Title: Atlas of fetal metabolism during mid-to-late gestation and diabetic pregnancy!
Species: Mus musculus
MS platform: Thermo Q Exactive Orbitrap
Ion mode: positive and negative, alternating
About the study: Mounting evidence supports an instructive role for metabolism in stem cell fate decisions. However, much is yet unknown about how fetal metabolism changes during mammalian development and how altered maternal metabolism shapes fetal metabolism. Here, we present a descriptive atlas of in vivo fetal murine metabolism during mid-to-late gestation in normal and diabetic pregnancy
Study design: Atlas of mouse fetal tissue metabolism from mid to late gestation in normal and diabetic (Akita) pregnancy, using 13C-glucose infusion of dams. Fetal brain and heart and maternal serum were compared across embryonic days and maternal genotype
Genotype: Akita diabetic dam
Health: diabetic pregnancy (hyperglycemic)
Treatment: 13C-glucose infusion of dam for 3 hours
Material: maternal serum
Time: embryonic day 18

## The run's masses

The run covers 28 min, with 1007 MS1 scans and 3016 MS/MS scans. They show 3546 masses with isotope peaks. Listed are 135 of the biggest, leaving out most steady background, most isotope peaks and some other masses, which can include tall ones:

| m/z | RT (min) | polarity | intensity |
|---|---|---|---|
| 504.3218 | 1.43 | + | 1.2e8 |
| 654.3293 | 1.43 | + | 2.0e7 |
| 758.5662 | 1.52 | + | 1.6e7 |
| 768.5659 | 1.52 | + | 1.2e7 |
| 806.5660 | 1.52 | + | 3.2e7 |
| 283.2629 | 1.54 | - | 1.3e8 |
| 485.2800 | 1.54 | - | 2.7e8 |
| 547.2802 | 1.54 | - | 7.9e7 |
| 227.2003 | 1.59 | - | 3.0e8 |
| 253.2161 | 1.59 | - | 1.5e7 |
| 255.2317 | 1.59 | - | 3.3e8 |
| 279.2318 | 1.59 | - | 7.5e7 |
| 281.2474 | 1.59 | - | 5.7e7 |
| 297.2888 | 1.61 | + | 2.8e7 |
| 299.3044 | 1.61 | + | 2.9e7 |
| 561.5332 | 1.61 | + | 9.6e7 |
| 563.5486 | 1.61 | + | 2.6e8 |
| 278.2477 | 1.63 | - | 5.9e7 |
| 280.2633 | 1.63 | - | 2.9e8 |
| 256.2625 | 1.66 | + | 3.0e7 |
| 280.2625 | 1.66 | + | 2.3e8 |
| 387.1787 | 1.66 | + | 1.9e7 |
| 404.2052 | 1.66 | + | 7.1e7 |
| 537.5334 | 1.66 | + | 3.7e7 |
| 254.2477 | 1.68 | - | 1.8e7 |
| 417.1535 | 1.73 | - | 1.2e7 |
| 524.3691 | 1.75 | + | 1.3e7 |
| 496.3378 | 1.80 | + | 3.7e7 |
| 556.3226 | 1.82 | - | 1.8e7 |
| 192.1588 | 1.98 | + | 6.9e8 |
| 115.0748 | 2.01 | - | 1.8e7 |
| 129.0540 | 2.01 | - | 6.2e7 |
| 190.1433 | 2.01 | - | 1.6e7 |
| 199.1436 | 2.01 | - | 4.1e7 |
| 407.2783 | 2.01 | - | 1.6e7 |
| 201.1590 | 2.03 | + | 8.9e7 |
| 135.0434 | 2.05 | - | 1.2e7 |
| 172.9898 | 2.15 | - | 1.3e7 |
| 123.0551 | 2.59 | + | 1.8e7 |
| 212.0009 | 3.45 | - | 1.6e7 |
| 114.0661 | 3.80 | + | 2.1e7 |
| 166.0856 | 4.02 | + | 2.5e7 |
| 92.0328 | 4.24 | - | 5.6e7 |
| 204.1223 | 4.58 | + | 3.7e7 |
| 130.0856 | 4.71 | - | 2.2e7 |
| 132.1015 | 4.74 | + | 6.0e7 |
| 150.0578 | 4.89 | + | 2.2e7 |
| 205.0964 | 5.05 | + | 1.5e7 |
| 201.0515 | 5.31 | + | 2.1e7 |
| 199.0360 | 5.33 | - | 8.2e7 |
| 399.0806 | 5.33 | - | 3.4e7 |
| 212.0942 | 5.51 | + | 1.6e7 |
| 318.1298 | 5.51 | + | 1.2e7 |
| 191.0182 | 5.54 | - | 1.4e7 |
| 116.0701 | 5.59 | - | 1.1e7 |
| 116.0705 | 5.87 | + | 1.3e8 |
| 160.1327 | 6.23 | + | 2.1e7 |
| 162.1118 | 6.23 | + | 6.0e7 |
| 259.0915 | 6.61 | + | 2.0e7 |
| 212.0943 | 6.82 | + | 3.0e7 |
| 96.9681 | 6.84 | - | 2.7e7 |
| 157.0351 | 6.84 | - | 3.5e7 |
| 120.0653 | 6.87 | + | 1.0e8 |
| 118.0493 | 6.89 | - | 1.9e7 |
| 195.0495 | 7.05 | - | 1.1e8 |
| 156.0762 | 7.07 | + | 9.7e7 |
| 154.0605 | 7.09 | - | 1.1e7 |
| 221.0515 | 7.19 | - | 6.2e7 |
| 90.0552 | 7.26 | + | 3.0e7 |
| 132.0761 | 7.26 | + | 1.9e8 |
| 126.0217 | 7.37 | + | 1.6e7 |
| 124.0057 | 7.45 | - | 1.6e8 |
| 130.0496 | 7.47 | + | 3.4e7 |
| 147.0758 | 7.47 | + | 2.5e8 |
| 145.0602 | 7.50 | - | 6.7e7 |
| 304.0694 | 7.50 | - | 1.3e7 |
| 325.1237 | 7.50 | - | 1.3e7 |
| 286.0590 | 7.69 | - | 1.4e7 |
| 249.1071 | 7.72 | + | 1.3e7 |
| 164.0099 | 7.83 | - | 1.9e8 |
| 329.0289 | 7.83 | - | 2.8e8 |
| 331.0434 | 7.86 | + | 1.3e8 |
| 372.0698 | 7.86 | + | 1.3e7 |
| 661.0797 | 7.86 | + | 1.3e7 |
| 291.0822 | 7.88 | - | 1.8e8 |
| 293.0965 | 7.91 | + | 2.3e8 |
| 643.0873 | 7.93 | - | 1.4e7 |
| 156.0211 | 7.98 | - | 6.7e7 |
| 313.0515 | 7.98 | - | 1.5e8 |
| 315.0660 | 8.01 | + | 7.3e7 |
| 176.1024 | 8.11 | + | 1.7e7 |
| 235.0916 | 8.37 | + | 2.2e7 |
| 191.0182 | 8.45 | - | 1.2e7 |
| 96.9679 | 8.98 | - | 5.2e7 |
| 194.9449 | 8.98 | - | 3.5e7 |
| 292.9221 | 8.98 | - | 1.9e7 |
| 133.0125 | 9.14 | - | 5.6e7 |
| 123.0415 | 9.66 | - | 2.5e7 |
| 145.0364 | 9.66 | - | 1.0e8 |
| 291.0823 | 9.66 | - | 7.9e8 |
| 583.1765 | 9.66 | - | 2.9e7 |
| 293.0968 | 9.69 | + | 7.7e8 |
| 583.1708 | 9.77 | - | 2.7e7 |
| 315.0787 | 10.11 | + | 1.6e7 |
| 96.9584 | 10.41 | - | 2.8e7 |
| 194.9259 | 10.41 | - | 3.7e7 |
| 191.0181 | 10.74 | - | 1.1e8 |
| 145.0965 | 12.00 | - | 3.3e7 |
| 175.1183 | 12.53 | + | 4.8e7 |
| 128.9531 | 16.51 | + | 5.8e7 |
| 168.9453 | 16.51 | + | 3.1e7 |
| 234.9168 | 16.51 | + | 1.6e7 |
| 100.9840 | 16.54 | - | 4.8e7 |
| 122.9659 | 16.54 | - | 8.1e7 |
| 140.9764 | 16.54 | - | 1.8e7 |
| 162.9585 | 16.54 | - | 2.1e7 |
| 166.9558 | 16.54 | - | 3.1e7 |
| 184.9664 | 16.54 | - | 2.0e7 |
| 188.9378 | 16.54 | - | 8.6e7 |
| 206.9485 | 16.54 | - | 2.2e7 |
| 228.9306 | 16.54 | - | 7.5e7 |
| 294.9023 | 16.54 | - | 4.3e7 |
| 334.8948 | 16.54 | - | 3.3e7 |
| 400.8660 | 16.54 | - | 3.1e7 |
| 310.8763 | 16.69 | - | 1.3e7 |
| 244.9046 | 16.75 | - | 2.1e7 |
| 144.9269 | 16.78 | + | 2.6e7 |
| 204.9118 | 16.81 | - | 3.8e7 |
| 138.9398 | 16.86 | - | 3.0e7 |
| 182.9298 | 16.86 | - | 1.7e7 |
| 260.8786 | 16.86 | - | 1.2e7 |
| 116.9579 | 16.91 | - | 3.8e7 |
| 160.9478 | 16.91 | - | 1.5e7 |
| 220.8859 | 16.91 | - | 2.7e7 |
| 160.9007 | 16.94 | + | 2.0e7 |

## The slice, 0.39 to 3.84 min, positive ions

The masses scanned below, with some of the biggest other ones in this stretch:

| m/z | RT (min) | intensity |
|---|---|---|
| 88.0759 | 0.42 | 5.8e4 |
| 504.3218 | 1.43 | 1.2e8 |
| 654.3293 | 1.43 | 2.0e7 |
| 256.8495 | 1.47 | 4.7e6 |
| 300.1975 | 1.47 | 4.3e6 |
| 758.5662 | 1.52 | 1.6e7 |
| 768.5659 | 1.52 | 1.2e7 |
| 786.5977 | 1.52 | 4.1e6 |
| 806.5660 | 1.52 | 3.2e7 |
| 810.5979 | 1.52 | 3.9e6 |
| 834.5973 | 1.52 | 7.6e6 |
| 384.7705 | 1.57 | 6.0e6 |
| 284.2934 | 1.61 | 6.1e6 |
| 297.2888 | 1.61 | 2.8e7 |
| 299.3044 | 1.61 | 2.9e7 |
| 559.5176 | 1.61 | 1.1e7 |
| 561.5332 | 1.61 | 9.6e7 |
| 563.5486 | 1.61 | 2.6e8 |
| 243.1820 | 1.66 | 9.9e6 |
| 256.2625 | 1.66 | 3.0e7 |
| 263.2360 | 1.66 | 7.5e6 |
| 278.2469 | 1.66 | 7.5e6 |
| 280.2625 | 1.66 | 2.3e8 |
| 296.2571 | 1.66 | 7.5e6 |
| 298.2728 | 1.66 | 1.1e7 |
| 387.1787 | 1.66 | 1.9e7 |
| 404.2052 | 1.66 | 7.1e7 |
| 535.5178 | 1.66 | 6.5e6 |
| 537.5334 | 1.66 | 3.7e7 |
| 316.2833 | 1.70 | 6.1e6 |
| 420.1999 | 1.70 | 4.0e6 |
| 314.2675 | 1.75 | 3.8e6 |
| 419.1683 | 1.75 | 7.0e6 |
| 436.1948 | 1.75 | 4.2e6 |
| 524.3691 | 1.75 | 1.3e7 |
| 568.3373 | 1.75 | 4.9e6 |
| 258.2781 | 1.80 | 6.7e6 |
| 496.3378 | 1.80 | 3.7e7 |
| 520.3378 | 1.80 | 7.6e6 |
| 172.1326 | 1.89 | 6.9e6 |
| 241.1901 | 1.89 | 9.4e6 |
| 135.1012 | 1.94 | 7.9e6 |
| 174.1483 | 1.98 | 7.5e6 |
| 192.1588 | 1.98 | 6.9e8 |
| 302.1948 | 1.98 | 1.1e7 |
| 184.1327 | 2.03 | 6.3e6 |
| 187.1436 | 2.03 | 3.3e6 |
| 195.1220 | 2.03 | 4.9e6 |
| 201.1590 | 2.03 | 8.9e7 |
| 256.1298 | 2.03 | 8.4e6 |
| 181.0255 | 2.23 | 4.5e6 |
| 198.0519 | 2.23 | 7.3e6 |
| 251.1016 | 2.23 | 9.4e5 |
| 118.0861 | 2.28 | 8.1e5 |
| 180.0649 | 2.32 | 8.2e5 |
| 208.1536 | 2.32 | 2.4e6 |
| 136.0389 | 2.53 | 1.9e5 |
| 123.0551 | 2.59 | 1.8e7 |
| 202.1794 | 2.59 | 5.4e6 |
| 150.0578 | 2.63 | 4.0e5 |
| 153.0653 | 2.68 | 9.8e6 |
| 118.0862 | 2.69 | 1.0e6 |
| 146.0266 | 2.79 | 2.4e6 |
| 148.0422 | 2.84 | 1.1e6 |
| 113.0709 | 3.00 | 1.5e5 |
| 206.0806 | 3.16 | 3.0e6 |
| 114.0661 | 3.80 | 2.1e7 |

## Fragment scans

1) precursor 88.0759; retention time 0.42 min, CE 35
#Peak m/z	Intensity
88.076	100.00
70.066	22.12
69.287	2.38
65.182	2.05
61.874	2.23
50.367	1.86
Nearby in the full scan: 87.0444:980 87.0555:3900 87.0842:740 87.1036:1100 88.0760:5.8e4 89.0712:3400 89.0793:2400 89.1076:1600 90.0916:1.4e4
The ion is C4H10NO+. May be an in-source fragment.
Annotated peaks: 70.066 = C4H8N+ | 88.076 = C4H10NO+ precursor

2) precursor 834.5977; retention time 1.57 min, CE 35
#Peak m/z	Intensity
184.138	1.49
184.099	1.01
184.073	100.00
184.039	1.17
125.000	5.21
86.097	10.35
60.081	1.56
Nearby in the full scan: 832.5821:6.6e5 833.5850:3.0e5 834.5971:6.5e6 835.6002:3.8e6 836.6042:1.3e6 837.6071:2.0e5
PC 40:6, C48H84NO8P, [M+H]+; phosphatidylcholine by its class-specific fragments. Sum composition; the individual chains are not resolved.
Annotated peaks: 86.097 = C5H12N+ | 125.000 = C2H6O4P+ | 184.073 = C5H15NO4P+

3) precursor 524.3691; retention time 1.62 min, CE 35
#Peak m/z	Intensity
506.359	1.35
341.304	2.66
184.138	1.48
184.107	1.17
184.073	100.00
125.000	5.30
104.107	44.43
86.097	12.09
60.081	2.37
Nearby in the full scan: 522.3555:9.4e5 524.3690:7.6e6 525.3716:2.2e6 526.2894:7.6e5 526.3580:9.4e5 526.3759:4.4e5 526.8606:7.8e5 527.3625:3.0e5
[M+H]+ of LPC 18:0, C26H54NO7P (rule-based lipid annotation). The spectrum gives chain length, not branching or attachment site.
Annotated peaks: 86.097 = C5H12N+ | 104.107 = C5H14NO+ | 125.000 = C2H6O4P+ | 184.073 = C5H15NO4P+

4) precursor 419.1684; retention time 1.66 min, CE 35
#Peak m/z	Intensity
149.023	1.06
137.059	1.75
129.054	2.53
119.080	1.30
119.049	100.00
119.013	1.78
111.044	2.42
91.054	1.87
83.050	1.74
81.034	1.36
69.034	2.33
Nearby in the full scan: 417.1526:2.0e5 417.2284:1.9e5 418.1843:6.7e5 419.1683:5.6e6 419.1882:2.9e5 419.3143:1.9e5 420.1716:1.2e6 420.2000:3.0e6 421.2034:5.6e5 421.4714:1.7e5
The ion is C22H27O8+. Class: Benzene and substituted derivatives.
Candidates for C22H26O8 [M+H]+, with the chance of each: 0.14 Cc1ccc(C(=O)OCC(O)C(O)C(O)C(O)COC(=O)c2ccc(C)cc2)cc1 (in silico) | 0.86 not listed
Annotated peaks: 119.049 = C8H7O+

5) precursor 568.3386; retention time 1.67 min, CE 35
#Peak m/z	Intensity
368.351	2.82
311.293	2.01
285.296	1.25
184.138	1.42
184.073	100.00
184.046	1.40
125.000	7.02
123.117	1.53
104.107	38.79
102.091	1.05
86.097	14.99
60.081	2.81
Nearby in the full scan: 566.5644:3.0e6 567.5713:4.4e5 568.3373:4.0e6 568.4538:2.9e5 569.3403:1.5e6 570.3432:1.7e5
Fragments are those of a lysophosphatidylcholine. Mass fits LPC 22:6, C30H50NO7P, as [M+H]+.
Annotated peaks: 86.097 = C5H12N+ | 104.107 = C5H14NO+ | 125.000 = C2H6O4P+ | 184.073 = C5H15NO4P+

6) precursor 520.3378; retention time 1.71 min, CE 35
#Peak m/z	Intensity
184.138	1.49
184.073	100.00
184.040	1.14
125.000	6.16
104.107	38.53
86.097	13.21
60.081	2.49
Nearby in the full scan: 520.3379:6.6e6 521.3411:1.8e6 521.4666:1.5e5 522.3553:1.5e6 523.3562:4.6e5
lysophosphatidylcholine; LPC 18:2; C26H50NO7P; [M+H]+. The chain is known only by its carbons and double bonds.
Annotated peaks: 86.097 = C5H12N+ | 104.107 = C5H14NO+ | 125.000 = C2H6O4P+ | 184.073 = C5H15NO4P+

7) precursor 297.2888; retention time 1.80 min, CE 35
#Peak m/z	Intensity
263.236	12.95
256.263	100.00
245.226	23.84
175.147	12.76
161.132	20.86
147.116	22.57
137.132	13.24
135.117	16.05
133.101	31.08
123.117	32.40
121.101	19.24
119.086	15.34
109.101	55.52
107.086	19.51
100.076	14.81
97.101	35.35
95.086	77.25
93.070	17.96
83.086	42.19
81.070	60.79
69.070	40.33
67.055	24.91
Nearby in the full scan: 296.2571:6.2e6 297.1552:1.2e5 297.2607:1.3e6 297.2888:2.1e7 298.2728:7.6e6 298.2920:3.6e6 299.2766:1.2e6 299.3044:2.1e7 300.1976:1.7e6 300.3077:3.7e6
The ion is C18H37N2O+. Another ion of the same compound would help confirm this.
Annotated peaks: 67.055 = C5H7+ | 69.070 = C5H9+ | 81.070 = C6H9+ | 83.086 = C6H11+ | 93.070 = C7H9+ | 95.086 = C7H11+ | 97.101 = C7H13+ | 100.076 = C5H10NO+ | 107.086 = C8H11+ | 109.101 = C8H13+ | 119.086 = C9H11+ | 121.101 = C9H13+ | 123.117 = C9H15+ | 133.101 = C10H13+ | 135.117 = C10H15+ | 137.132 = C10H17+ | 147.116 = C11H15+ | 161.132 = C12H17+ | 256.263 = C16H34NO+

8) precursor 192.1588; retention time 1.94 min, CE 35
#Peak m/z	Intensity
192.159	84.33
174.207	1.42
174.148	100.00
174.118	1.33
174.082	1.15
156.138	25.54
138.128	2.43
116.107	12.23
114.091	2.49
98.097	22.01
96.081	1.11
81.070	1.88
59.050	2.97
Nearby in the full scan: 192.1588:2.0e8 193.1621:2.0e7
C9H21NO3, seen as [M+H]+. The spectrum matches Triisopropanolamine, N(CC(C)O)(CC(C)O)CC(C)O (MSI level 2).
Annotated peaks: 59.050 = C3H7O+ | 81.070 = C6H9+ | 96.081 = C6H10N+ | 98.097 = C6H12N+ | 114.091 = C6H12NO+ | 116.107 = C6H14NO+ | 138.128 = C9H16N+ | 156.138 = C9H18NO+ | 174.148 = C9H20NO2+ | 192.159 = C9H22NO3+ precursor

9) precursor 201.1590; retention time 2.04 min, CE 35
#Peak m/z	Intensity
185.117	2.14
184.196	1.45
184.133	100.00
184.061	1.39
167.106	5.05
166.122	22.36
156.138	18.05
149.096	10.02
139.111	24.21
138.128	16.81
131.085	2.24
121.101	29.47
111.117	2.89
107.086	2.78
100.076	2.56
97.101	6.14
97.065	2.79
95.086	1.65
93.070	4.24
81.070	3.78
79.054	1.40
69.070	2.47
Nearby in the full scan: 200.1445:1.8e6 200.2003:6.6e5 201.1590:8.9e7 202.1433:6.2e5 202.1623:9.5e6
Tentatively decanediamide, NC(=O)CCCCCCCCC(N)=O (C10H20N2O2, [M+H]+). Class: Fatty Acyls.
Candidates for C10H20N2O2 [M+H]+, with the chance of each: 0.63 decanediamide, NC(=O)CCCCCCCCC(N)=O | 0.03 2-methylnonanediamide, CC(CCCCCCC(N)=O)C(N)=O | 0.34 not listed
Annotated peaks: 93.070 = C7H9+ | 97.101 = C7H13+ | 121.101 = C9H13+ | 138.128 = C9H16N+ | 139.111 = C9H15O+ | 156.138 = C9H18NO+ | 166.122 = C10H16NO+ | 184.133 = C10H18NO2+

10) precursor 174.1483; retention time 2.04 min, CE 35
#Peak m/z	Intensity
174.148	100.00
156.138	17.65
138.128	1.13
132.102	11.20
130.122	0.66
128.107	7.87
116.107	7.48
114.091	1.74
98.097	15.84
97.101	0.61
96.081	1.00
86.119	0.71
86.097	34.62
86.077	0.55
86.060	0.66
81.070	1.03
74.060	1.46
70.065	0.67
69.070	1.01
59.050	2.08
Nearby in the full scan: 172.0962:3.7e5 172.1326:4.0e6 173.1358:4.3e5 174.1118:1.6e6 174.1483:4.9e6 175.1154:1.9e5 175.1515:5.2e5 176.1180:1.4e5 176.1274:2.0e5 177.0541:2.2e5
Elutes with scan 8, and the two masses fit one molecule, C9H21NO3, as [M+H]+ there and [M+H-H2O]+ here. So this ion is probably C9H20NO2+.
Candidates, with the chance of each: 0.09 Triisopropanolamine, CC(O)CN(CC(C)O)CC(C)O as [M+H-H2O]+ | 0.05 CC(=O)CC(C)NC(C)(C)CO as [M+H]+ (in silico) | 0.86 not listed
Annotated peaks: 59.050 = C3H7O+ | 74.060 = C3H8NO+ | 86.097 = C5H12N+ | 98.097 = C6H12N+ | 114.091 = C6H12NO+ | 116.107 = C6H14NO+ | 128.107 = C7H14NO+ | 132.102 = C6H14NO2+ | 156.138 = C9H18NO+ | 174.148 = C9H20NO2+ precursor

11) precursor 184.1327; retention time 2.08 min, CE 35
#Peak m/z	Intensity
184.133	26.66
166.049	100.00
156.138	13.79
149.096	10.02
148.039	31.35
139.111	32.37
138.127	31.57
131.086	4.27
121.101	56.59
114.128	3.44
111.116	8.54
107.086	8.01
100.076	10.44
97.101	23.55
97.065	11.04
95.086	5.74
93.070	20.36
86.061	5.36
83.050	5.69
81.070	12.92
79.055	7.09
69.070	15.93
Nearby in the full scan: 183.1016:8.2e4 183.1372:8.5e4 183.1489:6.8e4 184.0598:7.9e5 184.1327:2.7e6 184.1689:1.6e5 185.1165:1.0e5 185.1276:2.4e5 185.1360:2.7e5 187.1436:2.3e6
Appears at about the same time as scan 9, and the two masses fit one molecule, C10H20N2O2, as [M+H]+ there and [M+H-NH3]+ here. So this ion is probably C10H18NO2+.
Candidates, with the chance of each: 0.08 azacycloundecane-2,11-dione, O=C1CCCCCCCCC(=O)N1 as [M+H]+ | 0.05 10-amino-10-oxodecanoic acid, NC(=O)CCCCCCCCC(=O)O as [M+H-H2O]+ | 0.87 not listed
Annotated peaks: 69.070 = C5H9+ | 79.055 = C6H7+ | 81.070 = C6H9+ | 83.050 = C5H7O+ | 86.061 = C4H8NO+ | 93.070 = C7H9+ | 95.086 = C7H11+ | 97.065 = C6H9O+ | 97.101 = C7H13+ | 100.076 = C5H10NO+ | 107.086 = C8H11+ | 111.116 = C8H15+ | 121.101 = C9H13+ | 131.086 = C10H11+ | 138.127 = C9H16N+ | 139.111 = C9H15O+ | 149.096 = C10H13O+ | 156.138 = C9H18NO+ | 184.133 = C10H18NO2+ precursor

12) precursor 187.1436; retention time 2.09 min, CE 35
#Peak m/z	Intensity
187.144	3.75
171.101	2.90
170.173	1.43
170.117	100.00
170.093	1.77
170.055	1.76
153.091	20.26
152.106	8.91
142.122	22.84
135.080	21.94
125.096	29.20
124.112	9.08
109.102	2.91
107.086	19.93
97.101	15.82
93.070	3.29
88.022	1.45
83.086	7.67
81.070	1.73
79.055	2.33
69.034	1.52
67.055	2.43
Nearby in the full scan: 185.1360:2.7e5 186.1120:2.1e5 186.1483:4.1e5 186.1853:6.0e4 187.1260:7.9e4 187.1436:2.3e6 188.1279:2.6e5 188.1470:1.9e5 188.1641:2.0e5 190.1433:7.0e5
The ion is C9H19N2O2+.
Candidates for C9H18N2O2 [M+H]+, with the chance of each: 0.37 nonanediamide, NC(=O)CCCCCCCC(N)=O | 0.63 not listed
Annotated peaks: 83.086 = C6H11+ | 97.101 = C7H13+ | 107.086 = C8H11+ | 124.112 = C8H14N+ | 125.096 = C8H13O+ | 142.122 = C8H16NO+ | 152.106 = C9H14NO+ | 170.117 = C9H16NO2+ | 187.144 = C9H19N2O2+ precursor

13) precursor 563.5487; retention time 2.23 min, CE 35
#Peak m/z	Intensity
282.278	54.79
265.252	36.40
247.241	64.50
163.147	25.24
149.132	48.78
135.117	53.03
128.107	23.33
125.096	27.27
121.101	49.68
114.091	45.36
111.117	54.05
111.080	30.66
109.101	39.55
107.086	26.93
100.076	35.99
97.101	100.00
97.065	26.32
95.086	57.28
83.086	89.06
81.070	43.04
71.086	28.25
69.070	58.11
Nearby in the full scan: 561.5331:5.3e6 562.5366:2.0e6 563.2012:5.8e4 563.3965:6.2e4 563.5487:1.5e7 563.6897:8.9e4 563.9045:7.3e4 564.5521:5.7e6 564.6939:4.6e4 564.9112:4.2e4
The ion is C36H71N2O2+. Class: Fatty Acyls.
Annotated peaks: 69.070 = C5H9+ | 71.086 = C5H11+ | 81.070 = C6H9+ | 83.086 = C6H11+ | 95.086 = C7H11+ | 97.065 = C6H9O+ | 97.101 = C7H13+ | 100.076 = C5H10NO+ | 107.086 = C8H11+ | 109.101 = C8H13+ | 111.080 = C7H11O+ | 111.117 = C8H15+ | 114.091 = C6H12NO+ | 121.101 = C9H13+ | 125.096 = C8H13O+ | 128.107 = C7H14NO+ | 135.117 = C10H15+ | 149.132 = C11H17+ | 163.147 = C12H19+ | 247.241 = C18H31+ | 265.252 = C18H33O+ | 282.278 = C18H36NO+

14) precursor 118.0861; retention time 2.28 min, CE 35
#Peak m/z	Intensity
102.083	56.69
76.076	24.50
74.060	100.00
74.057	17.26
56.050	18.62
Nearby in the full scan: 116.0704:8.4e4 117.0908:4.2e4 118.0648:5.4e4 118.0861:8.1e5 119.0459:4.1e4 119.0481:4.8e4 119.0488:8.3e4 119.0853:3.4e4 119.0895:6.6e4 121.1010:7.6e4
The ion is C5H12NO2+.
Annotated peaks: 56.050 = C3H6N+ | 74.060 = C3H8NO+ | 76.076 = C3H10NO+

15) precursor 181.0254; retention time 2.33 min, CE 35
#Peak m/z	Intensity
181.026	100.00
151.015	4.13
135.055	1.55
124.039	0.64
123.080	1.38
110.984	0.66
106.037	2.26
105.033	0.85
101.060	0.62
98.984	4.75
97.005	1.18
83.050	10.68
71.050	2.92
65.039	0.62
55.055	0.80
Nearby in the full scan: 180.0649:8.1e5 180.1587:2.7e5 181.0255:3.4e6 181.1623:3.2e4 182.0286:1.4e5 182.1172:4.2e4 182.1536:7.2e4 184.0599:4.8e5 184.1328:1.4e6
The ion is C5H10O5P+.
Candidates for C5H9O5P [M+H]+, with the chance of each: 0.31 O=P12OCC(CO)(CO1)CO2 | 0.06 O=P1(O)OCC2(COC2)CO1 (in silico) | 0.63 not listed
Annotated peaks: 55.055 = C4H7+ | 65.039 = C5H5+ | 71.050 = C4H7O+ | 83.050 = C5H7O+ | 97.005 = CH6O3P+ | 98.984 = H4O4P+ | 101.060 = C5H9O2+ | 110.984 = CH4O4P+ | 151.015 = C4H8O4P+ | 181.026 = C5H10O5P+ precursor

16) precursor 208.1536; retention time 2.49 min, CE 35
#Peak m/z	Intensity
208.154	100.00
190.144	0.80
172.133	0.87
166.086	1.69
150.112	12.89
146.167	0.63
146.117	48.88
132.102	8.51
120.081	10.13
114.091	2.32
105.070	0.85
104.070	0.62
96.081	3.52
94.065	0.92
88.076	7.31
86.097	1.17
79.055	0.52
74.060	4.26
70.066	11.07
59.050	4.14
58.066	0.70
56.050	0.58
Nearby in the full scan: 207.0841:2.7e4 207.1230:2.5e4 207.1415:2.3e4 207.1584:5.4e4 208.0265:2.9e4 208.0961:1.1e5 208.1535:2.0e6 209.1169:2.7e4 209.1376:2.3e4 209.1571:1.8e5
The ion is C9H22NO4+.
Annotated peaks: 59.050 = C3H7O+ | 70.066 = C4H8N+ | 74.060 = C3H8NO+ | 88.076 = C4H10NO+ | 96.081 = C6H10N+ | 114.091 = C6H12NO+ | 120.081 = C8H10N+ | 132.102 = C6H14NO2+ | 146.117 = C7H16NO2+ | 150.112 = C6H16NO3+ | 208.154 = C9H22NO4+ precursor

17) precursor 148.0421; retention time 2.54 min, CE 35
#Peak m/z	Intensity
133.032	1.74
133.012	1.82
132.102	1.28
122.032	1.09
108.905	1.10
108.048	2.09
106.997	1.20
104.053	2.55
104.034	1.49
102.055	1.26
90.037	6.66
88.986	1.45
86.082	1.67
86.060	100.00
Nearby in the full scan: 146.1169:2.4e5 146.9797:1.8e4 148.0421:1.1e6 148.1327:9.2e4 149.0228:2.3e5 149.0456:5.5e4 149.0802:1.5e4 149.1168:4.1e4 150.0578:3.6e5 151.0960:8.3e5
The ion is C5H10NO2S+.
Annotated peaks: 86.060 = C4H8NO+ | 90.037 = C3H8NS+

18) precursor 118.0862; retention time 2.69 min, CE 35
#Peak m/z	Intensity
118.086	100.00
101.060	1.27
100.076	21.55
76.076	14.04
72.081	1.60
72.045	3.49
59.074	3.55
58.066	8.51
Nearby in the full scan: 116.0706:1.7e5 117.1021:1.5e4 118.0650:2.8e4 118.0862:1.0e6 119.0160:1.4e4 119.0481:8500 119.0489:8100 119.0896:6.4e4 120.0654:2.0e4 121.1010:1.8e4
The ion is C5H12NO2+. Class: Carboxylic acids and derivatives.
Annotated peaks: 58.066 = C3H8N+ | 72.045 = C3H6NO+ | 72.081 = C4H10N+ | 76.076 = C3H10NO+ | 100.076 = C5H10NO+ | 101.060 = C5H9O2+ | 118.086 = C5H12NO2+ precursor

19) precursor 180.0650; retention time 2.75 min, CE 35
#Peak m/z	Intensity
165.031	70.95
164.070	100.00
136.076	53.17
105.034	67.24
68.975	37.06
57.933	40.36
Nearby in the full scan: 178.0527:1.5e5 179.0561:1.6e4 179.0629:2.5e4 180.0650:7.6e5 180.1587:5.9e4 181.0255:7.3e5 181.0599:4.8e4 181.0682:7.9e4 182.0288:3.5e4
Likely formula C9H9NO3 ([M+H]+, ion C9H10NO3+).

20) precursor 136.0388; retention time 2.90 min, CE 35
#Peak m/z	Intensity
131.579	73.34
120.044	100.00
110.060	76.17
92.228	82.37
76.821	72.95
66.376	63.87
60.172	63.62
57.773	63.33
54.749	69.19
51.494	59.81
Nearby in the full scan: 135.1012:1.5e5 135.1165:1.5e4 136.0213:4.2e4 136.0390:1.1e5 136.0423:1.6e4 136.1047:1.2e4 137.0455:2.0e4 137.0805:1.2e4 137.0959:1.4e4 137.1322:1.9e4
The ion is C7H6NO2+. Another ion of the same compound would help confirm this. Some main peaks are unassigned, so the spectrum may be mixed.

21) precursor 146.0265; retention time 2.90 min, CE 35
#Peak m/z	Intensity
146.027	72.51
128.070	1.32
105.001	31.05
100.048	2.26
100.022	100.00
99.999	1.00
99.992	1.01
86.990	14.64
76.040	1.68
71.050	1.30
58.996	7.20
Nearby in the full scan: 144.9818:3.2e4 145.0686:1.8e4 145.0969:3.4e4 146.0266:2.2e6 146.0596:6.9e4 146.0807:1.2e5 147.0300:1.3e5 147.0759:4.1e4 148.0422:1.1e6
The ion is C5H8NO2S+. Class: Carboxylic acids and derivatives.
Annotated peaks: 58.996 = C2H3S+ | 86.990 = C3H3OS+ | 100.022 = C4H6NS+ | 105.001 = C3H5O2S+ | 146.027 = C5H8NO2S+ precursor

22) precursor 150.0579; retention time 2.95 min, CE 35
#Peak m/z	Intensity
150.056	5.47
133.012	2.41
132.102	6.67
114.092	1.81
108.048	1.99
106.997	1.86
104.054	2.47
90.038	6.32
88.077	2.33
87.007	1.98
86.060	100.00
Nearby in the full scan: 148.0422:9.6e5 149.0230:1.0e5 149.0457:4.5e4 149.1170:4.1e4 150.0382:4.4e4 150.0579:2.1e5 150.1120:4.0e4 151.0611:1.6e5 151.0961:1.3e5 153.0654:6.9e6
By mass alone: 86.060 C4H8NO+.

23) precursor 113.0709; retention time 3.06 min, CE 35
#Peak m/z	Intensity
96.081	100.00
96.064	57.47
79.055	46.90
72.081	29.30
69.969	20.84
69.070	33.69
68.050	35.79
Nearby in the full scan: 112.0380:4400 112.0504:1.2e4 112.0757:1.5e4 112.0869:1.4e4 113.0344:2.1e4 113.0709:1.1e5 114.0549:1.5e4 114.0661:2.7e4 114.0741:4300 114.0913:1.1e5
Losses from the precursor: CH3NO to 68.050. By mass alone: 69.070 C5H9+, 68.050 C4H6N+.

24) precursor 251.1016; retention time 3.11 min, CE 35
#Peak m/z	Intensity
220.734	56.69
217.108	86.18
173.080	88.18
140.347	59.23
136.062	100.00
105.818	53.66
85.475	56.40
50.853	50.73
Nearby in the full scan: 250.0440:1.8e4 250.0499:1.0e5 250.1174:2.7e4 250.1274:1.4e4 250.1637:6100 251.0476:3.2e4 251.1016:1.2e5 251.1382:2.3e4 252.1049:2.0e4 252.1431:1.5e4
Best ion formula, uncertain: C7H20N2NaO4S+. Another ion of the same compound would help confirm this. Some main peaks are unassigned, so the spectrum may be mixed.

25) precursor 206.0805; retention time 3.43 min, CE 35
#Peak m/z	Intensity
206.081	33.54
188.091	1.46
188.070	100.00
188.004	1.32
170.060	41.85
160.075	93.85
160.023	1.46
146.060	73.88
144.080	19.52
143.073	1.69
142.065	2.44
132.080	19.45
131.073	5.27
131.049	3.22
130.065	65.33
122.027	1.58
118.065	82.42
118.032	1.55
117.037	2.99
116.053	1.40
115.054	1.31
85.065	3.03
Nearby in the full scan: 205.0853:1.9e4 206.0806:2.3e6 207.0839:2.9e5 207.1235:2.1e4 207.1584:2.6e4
Putatively Indolelactic acid (C11H11NO3, [M+H]+): O=C(O)C(O)Cc1c[nH]c2ccccc12 No standard was run, so an isomer is possible. (Indoles and derivatives).
Annotated peaks: 115.054 = C9H7+ | 118.065 = C8H8N+ | 130.065 = C9H8N+ indolylmethyl (quinolinium) | 132.080 = C9H10N+ | 142.065 = C10H8N+ | 144.080 = C10H10N+ | 146.060 = C9H8NO+ | 160.075 = C10H10NO+ | 170.060 = C11H8NO+ | 188.070 = C11H10NO2+ | 206.081 = C11H12NO3+ precursor

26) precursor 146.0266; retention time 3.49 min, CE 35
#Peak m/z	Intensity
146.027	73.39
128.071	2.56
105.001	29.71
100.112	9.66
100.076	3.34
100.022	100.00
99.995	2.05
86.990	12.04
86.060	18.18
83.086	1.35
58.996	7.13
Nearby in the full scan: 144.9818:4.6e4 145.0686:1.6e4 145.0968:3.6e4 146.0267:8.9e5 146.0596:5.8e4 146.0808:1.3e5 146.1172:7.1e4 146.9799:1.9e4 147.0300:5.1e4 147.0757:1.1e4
The ion is C5H8NO2S+. Class: Carboxylic acids and derivatives.
Annotated peaks: 58.996 = C2H3S+ | 86.060 = C4H8NO+ | 86.990 = C3H3OS+ | 100.022 = C4H6NS+ | 105.001 = C3H5O2S+ | 146.027 = C5H8NO2S+ precursor

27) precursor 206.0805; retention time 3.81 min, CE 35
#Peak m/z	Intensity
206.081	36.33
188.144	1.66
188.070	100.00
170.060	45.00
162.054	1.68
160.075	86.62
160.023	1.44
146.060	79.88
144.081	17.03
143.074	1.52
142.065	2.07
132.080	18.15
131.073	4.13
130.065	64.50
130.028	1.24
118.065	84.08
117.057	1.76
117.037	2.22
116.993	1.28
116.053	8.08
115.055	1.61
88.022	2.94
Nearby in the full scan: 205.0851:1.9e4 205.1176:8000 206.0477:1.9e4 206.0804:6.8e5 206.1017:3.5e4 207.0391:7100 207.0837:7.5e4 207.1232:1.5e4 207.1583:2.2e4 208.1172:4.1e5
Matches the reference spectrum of Indolelactic acid. Formula C11H11NO3, ion [M+H]+, structure O=C(O)C(O)Cc1c[nH]c2ccccc12. Class: Organoheterocyclic compounds > Indoles and derivatives.
Annotated peaks: 115.055 = C9H7+ | 118.065 = C8H8N+ | 130.065 = C9H8N+ indolylmethyl (quinolinium) | 132.080 = C9H10N+ | 142.065 = C10H8N+ | 144.081 = C10H10N+ | 146.060 = C9H8NO+ | 160.075 = C10H10NO+ | 170.060 = C11H8NO+ | 188.070 = C11H10NO2+ | 206.081 = C11H12NO3+ precursor

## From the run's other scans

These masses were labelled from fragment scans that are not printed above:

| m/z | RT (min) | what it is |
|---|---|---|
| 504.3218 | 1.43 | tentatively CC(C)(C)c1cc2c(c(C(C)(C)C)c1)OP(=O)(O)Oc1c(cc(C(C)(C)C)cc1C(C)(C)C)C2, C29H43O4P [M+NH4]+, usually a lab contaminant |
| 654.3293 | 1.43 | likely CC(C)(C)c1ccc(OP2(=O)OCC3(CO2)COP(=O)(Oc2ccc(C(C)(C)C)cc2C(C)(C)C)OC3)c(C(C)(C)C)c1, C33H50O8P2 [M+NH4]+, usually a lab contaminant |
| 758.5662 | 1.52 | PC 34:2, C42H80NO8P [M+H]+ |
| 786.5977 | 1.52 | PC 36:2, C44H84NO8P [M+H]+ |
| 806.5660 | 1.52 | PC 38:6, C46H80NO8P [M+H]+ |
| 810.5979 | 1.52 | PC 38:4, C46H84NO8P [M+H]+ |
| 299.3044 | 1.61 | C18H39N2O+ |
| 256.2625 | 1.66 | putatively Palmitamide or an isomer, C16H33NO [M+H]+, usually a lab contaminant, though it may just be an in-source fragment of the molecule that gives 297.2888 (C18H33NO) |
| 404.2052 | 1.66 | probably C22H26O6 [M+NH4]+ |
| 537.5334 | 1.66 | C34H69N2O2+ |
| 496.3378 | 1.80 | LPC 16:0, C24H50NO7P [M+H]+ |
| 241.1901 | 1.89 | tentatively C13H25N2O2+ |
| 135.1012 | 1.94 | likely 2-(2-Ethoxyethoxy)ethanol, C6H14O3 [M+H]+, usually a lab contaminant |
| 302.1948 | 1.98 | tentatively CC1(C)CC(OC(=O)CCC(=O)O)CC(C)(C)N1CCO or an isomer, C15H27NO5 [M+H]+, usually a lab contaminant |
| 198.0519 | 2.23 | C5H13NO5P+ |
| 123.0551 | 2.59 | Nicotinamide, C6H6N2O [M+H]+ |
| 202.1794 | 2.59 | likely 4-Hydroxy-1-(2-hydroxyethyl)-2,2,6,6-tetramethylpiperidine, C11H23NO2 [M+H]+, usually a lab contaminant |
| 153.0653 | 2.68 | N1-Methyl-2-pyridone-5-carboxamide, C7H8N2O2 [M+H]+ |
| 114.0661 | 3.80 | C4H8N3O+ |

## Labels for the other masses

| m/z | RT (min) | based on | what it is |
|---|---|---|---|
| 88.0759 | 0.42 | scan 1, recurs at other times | probably C4H10NO+ (perhaps background, or a peak's tail) |
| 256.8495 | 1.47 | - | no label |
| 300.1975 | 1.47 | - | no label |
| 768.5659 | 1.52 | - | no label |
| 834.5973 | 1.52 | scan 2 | PC 40:6, C48H84NO8P [M+H]+ |
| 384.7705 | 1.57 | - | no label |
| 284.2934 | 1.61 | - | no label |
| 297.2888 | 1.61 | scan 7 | probably C18H37N2O+, which with 280.2625, 559.5176 and 263.2360 fits [M+NH4]+ of C18H33NO |
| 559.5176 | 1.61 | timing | probably [2M+H]+ of the molecule that gives 297.2888 (C18H33NO) |
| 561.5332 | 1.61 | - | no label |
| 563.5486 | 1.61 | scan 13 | C36H71N2O2+ |
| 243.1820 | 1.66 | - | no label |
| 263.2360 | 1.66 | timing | probably [M+H-NH3]+ of the molecule that gives 297.2888 (C18H33NO) |
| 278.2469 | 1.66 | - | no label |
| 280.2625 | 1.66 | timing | probably [M+H]+ of the molecule that gives 297.2888 (C18H33NO) |
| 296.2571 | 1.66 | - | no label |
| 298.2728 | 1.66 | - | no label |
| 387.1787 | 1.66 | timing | probably [M+H]+ of the molecule that gives 404.2052 (C22H26O6) |
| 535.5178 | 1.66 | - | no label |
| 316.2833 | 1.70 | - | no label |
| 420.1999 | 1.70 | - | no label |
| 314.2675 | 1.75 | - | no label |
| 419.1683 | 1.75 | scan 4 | C22H27O8+ |
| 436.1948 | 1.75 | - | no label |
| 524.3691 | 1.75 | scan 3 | LPC 18:0, C26H54NO7P [M+H]+ |
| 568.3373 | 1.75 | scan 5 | LPC 22:6, C30H50NO7P [M+H]+ |
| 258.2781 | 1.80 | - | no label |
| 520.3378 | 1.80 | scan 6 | LPC 18:2, C26H50NO7P [M+H]+ |
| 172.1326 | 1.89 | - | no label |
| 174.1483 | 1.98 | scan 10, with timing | probably [M+H-H2O]+ of the molecule that gives 192.1588 (putatively Triisopropanolamine), usually a lab contaminant |
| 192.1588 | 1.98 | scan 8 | putatively Triisopropanolamine, C9H21NO3 [M+H]+, usually a lab contaminant |
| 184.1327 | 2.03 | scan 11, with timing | probably [M+H-NH3]+ of the molecule that gives 201.1590 (tentatively decanediamide) |
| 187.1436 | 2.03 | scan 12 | C9H19N2O2+ |
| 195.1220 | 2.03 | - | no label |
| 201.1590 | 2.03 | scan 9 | tentatively decanediamide, C10H20N2O2 [M+H]+ |
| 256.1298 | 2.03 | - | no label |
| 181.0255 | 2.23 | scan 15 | C5H10O5P+ |
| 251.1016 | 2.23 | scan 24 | tentatively C7H20N2NaO4S+ (the spectrum may be mixed) |
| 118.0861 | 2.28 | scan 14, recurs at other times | C5H12NO2+ (perhaps background, or a peak's tail) |
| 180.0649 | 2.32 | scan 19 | probably C9H9NO3 [M+H]+ |
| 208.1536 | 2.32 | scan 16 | C9H22NO4+ |
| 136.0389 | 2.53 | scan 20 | probably C7H6NO2+ (the spectrum may be mixed) |
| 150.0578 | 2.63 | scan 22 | no label |
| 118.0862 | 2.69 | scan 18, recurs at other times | C5H12NO2+ (perhaps background, or a peak's tail) |
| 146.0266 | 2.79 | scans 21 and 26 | C5H8NO2S+ |
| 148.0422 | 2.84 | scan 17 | C5H10NO2S+ |
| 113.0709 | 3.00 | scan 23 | no label |
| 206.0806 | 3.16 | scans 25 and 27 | putatively Indolelactic acid, C11H11NO3 [M+H]+ |

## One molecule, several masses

- At 1.61 min, 4 masses probably come from one molecule, C18H33NO: 297.2888 [M+NH4]+, 280.2625 [M+H]+, 559.5176 [2M+H]+ and 263.2360 [M+H-NH3]+.
- At 1.66 min, 2 masses probably come from one molecule, C22H26O6: 404.2052 [M+NH4]+ and 387.1787 [M+H]+.
- At 1.98 min, 2 masses probably come from one molecule, putatively Triisopropanolamine (C9H21NO3), usually a lab contaminant: 192.1588 [M+H]+ and 174.1483 [M+H-H2O]+.
- At 2.03 min, 2 masses probably come from one molecule, tentatively decanediamide (C10H20N2O2): 201.1590 [M+H]+ and 184.1327 [M+H-NH3]+.